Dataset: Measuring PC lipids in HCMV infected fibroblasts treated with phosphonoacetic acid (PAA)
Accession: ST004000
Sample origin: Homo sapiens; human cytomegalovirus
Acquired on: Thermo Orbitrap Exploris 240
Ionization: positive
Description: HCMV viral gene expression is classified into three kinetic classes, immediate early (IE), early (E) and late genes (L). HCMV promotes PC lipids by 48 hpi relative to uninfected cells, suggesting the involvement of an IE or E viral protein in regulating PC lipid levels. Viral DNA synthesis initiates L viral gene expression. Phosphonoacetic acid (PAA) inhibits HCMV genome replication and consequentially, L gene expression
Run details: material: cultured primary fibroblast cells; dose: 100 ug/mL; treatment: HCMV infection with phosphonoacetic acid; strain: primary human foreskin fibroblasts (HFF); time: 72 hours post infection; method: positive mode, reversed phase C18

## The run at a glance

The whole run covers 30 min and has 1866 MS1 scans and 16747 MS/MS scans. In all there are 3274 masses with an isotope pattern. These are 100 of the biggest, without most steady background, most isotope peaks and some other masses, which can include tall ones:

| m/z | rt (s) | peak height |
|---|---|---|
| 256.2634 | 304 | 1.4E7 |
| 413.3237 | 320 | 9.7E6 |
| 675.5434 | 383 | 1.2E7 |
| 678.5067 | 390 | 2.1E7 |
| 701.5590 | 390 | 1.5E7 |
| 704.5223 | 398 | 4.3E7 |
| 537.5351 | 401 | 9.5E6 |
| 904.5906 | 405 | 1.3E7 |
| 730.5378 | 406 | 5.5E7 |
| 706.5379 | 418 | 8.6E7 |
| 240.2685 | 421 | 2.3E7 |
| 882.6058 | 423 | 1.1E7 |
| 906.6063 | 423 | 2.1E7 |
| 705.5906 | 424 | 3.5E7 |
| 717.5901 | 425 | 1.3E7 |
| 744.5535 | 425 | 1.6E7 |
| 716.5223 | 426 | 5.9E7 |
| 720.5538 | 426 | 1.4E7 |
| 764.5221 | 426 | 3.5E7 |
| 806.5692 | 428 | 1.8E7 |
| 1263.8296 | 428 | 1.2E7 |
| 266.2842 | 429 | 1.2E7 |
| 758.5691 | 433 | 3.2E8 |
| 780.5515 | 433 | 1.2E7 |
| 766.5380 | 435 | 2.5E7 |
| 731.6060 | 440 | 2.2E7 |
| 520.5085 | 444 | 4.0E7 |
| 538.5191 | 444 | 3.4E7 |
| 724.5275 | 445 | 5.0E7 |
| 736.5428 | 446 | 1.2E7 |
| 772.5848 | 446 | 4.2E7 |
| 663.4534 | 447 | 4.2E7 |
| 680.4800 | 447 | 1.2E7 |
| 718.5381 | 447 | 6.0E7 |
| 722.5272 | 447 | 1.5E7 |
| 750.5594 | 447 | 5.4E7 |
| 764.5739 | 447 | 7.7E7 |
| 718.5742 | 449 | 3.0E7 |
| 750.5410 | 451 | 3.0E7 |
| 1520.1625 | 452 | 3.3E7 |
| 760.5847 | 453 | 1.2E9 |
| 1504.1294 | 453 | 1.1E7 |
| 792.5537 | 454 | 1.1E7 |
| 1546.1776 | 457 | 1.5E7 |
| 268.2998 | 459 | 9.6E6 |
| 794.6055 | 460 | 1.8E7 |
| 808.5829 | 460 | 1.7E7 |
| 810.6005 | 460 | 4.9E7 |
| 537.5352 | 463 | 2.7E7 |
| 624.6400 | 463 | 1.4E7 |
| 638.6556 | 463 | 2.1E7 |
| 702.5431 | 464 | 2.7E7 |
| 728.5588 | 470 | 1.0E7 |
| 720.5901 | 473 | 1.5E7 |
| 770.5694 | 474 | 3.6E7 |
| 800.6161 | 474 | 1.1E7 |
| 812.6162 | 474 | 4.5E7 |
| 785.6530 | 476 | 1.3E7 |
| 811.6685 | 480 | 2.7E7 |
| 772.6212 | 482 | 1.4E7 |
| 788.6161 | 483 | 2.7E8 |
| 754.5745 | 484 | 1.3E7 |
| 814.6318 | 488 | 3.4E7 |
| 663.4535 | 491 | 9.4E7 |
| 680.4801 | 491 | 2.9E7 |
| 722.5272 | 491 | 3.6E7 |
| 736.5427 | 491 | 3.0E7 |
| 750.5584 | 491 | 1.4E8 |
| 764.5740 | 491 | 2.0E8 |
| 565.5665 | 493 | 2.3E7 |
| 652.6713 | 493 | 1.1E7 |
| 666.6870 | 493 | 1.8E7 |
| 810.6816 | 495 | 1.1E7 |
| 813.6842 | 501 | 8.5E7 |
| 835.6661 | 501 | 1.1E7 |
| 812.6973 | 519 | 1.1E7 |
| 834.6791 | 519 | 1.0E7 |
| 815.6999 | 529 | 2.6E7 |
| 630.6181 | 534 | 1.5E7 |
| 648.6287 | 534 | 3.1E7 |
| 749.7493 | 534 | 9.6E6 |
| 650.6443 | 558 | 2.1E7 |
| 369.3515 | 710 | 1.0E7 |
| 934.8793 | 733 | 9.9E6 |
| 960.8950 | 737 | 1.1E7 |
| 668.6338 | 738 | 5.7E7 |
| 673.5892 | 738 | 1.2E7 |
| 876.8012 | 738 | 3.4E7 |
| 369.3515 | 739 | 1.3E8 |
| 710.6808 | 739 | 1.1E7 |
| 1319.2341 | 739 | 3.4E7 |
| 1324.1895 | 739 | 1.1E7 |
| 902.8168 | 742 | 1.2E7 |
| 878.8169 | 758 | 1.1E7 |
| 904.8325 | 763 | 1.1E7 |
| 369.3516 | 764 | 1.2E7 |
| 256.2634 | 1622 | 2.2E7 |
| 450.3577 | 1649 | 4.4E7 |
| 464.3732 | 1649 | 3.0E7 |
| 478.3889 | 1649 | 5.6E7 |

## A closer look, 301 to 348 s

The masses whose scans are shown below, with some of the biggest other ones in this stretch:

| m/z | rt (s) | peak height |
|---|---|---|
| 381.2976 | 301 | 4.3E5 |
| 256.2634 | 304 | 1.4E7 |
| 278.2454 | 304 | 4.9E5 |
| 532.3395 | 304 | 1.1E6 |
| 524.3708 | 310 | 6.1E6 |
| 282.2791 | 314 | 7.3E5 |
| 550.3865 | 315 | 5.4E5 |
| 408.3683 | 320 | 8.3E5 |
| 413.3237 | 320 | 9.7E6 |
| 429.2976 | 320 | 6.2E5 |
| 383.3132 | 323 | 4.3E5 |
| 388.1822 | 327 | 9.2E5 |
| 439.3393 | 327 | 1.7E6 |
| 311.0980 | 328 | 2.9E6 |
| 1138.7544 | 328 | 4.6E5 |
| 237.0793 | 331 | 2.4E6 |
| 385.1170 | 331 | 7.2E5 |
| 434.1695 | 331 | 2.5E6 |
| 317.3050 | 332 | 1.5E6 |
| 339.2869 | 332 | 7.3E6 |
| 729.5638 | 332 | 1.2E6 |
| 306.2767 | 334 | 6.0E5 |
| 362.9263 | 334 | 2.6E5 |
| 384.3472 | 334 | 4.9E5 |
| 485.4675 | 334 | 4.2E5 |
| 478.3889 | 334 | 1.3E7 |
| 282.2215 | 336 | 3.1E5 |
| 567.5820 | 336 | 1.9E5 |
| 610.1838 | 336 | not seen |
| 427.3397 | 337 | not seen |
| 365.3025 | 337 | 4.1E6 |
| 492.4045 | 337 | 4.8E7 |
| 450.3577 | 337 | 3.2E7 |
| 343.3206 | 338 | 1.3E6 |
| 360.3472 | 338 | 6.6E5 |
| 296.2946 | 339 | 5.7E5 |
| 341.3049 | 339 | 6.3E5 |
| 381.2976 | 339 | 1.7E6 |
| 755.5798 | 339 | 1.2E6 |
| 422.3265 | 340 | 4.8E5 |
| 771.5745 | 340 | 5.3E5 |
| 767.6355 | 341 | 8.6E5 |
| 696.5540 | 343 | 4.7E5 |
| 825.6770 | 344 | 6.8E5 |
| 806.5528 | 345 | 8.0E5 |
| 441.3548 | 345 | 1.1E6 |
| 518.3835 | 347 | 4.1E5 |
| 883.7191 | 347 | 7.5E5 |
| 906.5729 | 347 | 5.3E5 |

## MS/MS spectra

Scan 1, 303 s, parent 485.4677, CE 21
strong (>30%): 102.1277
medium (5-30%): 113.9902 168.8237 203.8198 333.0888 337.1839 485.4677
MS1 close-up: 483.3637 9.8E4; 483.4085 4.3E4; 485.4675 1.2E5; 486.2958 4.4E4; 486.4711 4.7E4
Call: Best ion formula, uncertain: C29H61N2O3+. This scan alone may not settle the call. (p = 0.70).
Peaks:
485.4677: C29H61N2O3+ (precursor)
102.1277: C6H16N+

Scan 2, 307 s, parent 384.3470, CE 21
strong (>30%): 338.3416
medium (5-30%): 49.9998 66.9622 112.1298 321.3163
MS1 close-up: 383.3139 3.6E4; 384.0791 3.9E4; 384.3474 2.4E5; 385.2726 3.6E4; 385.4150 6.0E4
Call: Composition C23H46NO3+; not identified further. (p = 0.95).
Peaks:
338.3416: C22H44NO+

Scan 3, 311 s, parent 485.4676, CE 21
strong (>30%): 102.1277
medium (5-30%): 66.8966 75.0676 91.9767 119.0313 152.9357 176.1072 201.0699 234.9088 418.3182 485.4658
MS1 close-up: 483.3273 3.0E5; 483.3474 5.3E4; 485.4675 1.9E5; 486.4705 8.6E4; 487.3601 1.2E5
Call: Best ion formula, uncertain: C29H61N2O3+. This scan alone may not settle the call. (p = 0.70).
Peaks:
485.4658: C29H61N2O3+ (precursor)
102.1277: C6H16N+

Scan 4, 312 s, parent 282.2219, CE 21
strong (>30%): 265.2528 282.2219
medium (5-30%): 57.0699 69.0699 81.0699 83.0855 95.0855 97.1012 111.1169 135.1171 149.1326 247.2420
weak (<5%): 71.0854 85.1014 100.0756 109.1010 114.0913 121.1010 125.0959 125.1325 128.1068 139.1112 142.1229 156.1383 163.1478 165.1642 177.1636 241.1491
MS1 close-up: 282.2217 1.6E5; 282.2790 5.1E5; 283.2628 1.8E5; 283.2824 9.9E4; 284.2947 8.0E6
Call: No confident match or formula. The spectrum may be mixed.

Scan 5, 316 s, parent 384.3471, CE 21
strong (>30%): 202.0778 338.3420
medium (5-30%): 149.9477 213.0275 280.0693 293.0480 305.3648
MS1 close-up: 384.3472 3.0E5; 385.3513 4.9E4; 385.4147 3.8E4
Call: Composition C23H46NO3+; not identified further. (p = 0.94).
Peaks:
338.3420: C22H44NO+

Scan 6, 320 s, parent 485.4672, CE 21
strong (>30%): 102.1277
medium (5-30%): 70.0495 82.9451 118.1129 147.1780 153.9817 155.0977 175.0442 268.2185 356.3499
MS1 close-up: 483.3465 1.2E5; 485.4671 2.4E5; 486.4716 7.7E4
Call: Best ion formula, uncertain: C29H61N2O3+. This scan alone may not settle the call. (p = 0.70).
Peaks:
102.1277: C6H16N+

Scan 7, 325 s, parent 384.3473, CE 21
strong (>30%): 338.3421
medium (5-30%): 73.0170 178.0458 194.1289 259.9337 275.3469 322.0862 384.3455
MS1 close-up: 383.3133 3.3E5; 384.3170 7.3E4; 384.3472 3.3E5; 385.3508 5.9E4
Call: Composition C23H46NO3+; not identified further. (p = 0.93).
Peaks:
384.3455: C23H46NO3+ (precursor)
338.3421: C22H44NO+

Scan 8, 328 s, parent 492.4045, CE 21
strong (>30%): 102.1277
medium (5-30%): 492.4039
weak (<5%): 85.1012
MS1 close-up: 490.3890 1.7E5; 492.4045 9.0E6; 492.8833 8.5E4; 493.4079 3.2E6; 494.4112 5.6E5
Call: Tentatively CCCCCCNC(=O)CCC(C)C1CCC2C3C(O)CC4CC(O)CCC4(C)C3CC(O)C12C or a related isomer (C30H53NO4, [M+H]+). (p = 0.62).
Possible structures for C30H53NO4 [M+H]+ (probability):
24% CCCCCCNC(=O)CCC(C)C1CCC2C3C(O)CC4CC(O)CCC4(C)C3CC(O)C12C
4% CCCCCCNC(=O)CCC(C)C1CCC2C3C(O)C(O)C4CC(O)CCC4(C)C3CCC12C (in silico)
72% other
Peaks:
492.4039: C30H54NO4+ (precursor)
102.1277: C6H16N+
85.1012: C6H13+

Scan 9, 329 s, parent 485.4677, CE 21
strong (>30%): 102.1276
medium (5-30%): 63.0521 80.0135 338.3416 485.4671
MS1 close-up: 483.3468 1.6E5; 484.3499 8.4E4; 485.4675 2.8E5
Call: Best ion formula, uncertain: C29H61N2O3+. (p = 0.51).
Peaks:
485.4671: C29H61N2O3+ (precursor)
338.3416: C22H44NO+
102.1276: C6H16N+
80.0135: C4H2NO+

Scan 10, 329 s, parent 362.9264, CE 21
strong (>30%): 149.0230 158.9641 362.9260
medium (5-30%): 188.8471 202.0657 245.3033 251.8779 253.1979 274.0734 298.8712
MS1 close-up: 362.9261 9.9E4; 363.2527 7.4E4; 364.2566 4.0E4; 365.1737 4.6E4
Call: Likely salt cluster ion. This scan alone may not settle the call. (p = 0.94)

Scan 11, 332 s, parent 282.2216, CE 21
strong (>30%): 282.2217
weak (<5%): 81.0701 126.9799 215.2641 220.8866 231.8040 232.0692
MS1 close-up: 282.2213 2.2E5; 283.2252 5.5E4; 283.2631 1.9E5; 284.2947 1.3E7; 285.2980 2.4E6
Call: Best ion formula, uncertain: C20H28N+.

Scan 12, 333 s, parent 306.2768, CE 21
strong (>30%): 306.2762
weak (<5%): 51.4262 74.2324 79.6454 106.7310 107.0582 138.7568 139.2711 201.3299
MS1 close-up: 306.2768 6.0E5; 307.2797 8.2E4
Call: Composition C18H37NNaO+; not identified further. Another ion of the same compound would help confirm this.

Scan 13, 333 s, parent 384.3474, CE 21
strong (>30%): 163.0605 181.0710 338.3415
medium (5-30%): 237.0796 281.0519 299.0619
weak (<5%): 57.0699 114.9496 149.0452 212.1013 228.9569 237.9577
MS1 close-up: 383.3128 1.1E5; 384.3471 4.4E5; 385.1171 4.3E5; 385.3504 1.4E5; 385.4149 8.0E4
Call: Neutral losses: CH2O2 to 338.3415.

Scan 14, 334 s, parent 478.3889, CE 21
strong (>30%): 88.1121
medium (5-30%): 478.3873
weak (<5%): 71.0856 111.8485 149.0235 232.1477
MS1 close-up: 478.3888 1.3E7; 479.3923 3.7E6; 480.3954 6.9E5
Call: Best ion formula, uncertain: C29H52NO4+. (p = 0.74).
Peaks:
478.3873: C29H52NO4+ (precursor)
88.1121: C5H14N+

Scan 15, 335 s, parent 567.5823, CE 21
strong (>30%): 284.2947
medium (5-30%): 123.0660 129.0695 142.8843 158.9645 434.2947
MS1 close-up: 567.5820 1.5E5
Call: Best ion formula, uncertain: C36H75N2O2+. (p = 0.87).
Peaks:
284.2947: C18H38NO+

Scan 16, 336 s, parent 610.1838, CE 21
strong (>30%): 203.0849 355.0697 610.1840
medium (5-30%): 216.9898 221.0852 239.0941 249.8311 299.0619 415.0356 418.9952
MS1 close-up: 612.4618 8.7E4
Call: Likely siloxane background ion. (p = 0.95)

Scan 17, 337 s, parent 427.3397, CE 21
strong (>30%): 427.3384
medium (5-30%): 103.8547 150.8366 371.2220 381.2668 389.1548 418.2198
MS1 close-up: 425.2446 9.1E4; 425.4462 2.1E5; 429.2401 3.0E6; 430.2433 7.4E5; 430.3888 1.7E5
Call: Best ion formula, uncertain: C23H48NaO5+. Another ion of the same compound would help confirm this.

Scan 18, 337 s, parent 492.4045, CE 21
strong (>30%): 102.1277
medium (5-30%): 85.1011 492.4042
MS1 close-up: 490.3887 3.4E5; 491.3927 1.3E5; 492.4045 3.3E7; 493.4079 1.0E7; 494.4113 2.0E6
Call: Best ion formula, uncertain: C30H54NO4+. This scan alone may not settle the call. (p = 0.80).
Peaks:
492.4042: C30H54NO4+ (precursor)
85.1011: C6H13+

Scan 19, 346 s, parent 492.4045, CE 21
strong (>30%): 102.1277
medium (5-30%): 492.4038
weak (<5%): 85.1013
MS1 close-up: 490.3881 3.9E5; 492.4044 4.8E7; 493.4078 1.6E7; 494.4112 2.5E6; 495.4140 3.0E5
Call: Best ion formula, uncertain: C30H54NO4+. (p = 0.62).
Peaks:
492.4038: C30H54NO4+ (precursor)
102.1277: C6H16N+
85.1013: C6H13+

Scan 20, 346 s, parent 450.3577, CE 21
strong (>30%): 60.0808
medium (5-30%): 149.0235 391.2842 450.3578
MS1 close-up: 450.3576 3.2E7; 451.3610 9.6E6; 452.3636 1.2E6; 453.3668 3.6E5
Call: Composition C27H48NO4+; not identified further. (p = 0.97).
Peaks:
450.3578: C27H48NO4+ (precursor)
391.2842: C24H39O4+
149.0235: C8H5O3+
60.0808: C3H10N+

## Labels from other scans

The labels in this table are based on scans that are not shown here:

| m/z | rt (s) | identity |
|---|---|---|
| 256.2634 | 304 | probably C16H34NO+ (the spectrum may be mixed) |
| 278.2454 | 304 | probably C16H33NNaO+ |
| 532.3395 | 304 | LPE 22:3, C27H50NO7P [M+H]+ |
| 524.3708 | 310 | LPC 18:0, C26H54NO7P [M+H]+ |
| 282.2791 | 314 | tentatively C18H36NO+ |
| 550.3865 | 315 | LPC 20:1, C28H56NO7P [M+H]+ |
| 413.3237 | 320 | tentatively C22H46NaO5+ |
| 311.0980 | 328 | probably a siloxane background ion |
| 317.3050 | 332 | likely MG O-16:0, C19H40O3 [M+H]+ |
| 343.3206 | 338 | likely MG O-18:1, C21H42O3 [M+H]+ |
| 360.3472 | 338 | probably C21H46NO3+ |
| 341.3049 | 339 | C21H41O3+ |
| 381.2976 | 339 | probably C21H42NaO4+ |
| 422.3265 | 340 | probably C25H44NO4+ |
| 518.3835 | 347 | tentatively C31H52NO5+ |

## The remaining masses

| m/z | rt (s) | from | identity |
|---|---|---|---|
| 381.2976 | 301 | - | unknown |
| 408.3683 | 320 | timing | probably [M+NH4]+ of the molecule that gives 413.3237 (tentatively C22H46O5) |
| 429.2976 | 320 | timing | probably [M+K]+ of the molecule that gives 413.3237 (tentatively C22H46O5) |
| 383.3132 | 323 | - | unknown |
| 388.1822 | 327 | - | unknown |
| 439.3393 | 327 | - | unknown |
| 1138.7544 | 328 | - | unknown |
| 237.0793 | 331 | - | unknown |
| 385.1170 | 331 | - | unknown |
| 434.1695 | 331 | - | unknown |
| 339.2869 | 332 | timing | probably [M+Na]+ of the molecule that gives 317.3050 (likely MG O-16:0) |
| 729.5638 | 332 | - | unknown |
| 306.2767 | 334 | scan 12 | probably C18H37NNaO+ |
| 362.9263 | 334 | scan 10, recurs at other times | probably a salt cluster ion (perhaps background, or a peak's tail) |
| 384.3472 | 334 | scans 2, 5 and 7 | C23H46NO3+ |
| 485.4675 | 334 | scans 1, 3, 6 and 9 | tentatively C29H61N2O3+ |
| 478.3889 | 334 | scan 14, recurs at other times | tentatively C29H52NO4+ (perhaps background, or a peak's tail) |
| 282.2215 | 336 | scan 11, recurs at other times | tentatively C20H28N+ (perhaps background, or a peak's tail) |
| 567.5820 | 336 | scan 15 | tentatively C36H75N2O2+ |
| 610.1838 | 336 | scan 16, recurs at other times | probably a siloxane background ion (not in the survey scan, so doubtful) (perhaps background, or a peak's tail) |
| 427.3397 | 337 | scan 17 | tentatively C23H48NaO5+ (not in the survey scan, so doubtful) |
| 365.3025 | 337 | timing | probably [M+Na]+ of the molecule that gives 343.3206 (likely MG O-18:1) |
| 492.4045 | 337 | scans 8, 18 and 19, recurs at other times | tentatively CCCCCCNC(=O)CCC(C)C1CCC2C3C(O)CC4CC(O)CCC4(C)C3CC(O)C12C or an isomer, C30H53NO4 [M+H]+ (perhaps background, or a peak's tail) |
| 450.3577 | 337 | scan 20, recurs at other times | C27H48NO4+ (perhaps background, or a peak's tail) |
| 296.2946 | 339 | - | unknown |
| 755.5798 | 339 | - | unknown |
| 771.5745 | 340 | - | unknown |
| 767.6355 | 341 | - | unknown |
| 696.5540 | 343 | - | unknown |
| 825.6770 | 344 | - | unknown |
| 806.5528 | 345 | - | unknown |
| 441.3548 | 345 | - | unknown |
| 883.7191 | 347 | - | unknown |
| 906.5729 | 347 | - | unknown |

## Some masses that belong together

- At 320 s, 3 masses probably come from one molecule, C22H46O5: 413.3237 [M+Na]+, 408.3683 [M+NH4]+ and 429.2976 [M+K]+.
- At 332 s, 2 masses probably come from one molecule, likely MG O-16:0 (C19H40O3): 317.3050 [M+H]+ and 339.2869 [M+Na]+.
- At 338 s, 2 masses probably come from one molecule, likely MG O-18:1 (C21H42O3): 343.3206 [M+H]+ and 365.3025 [M+Na]+.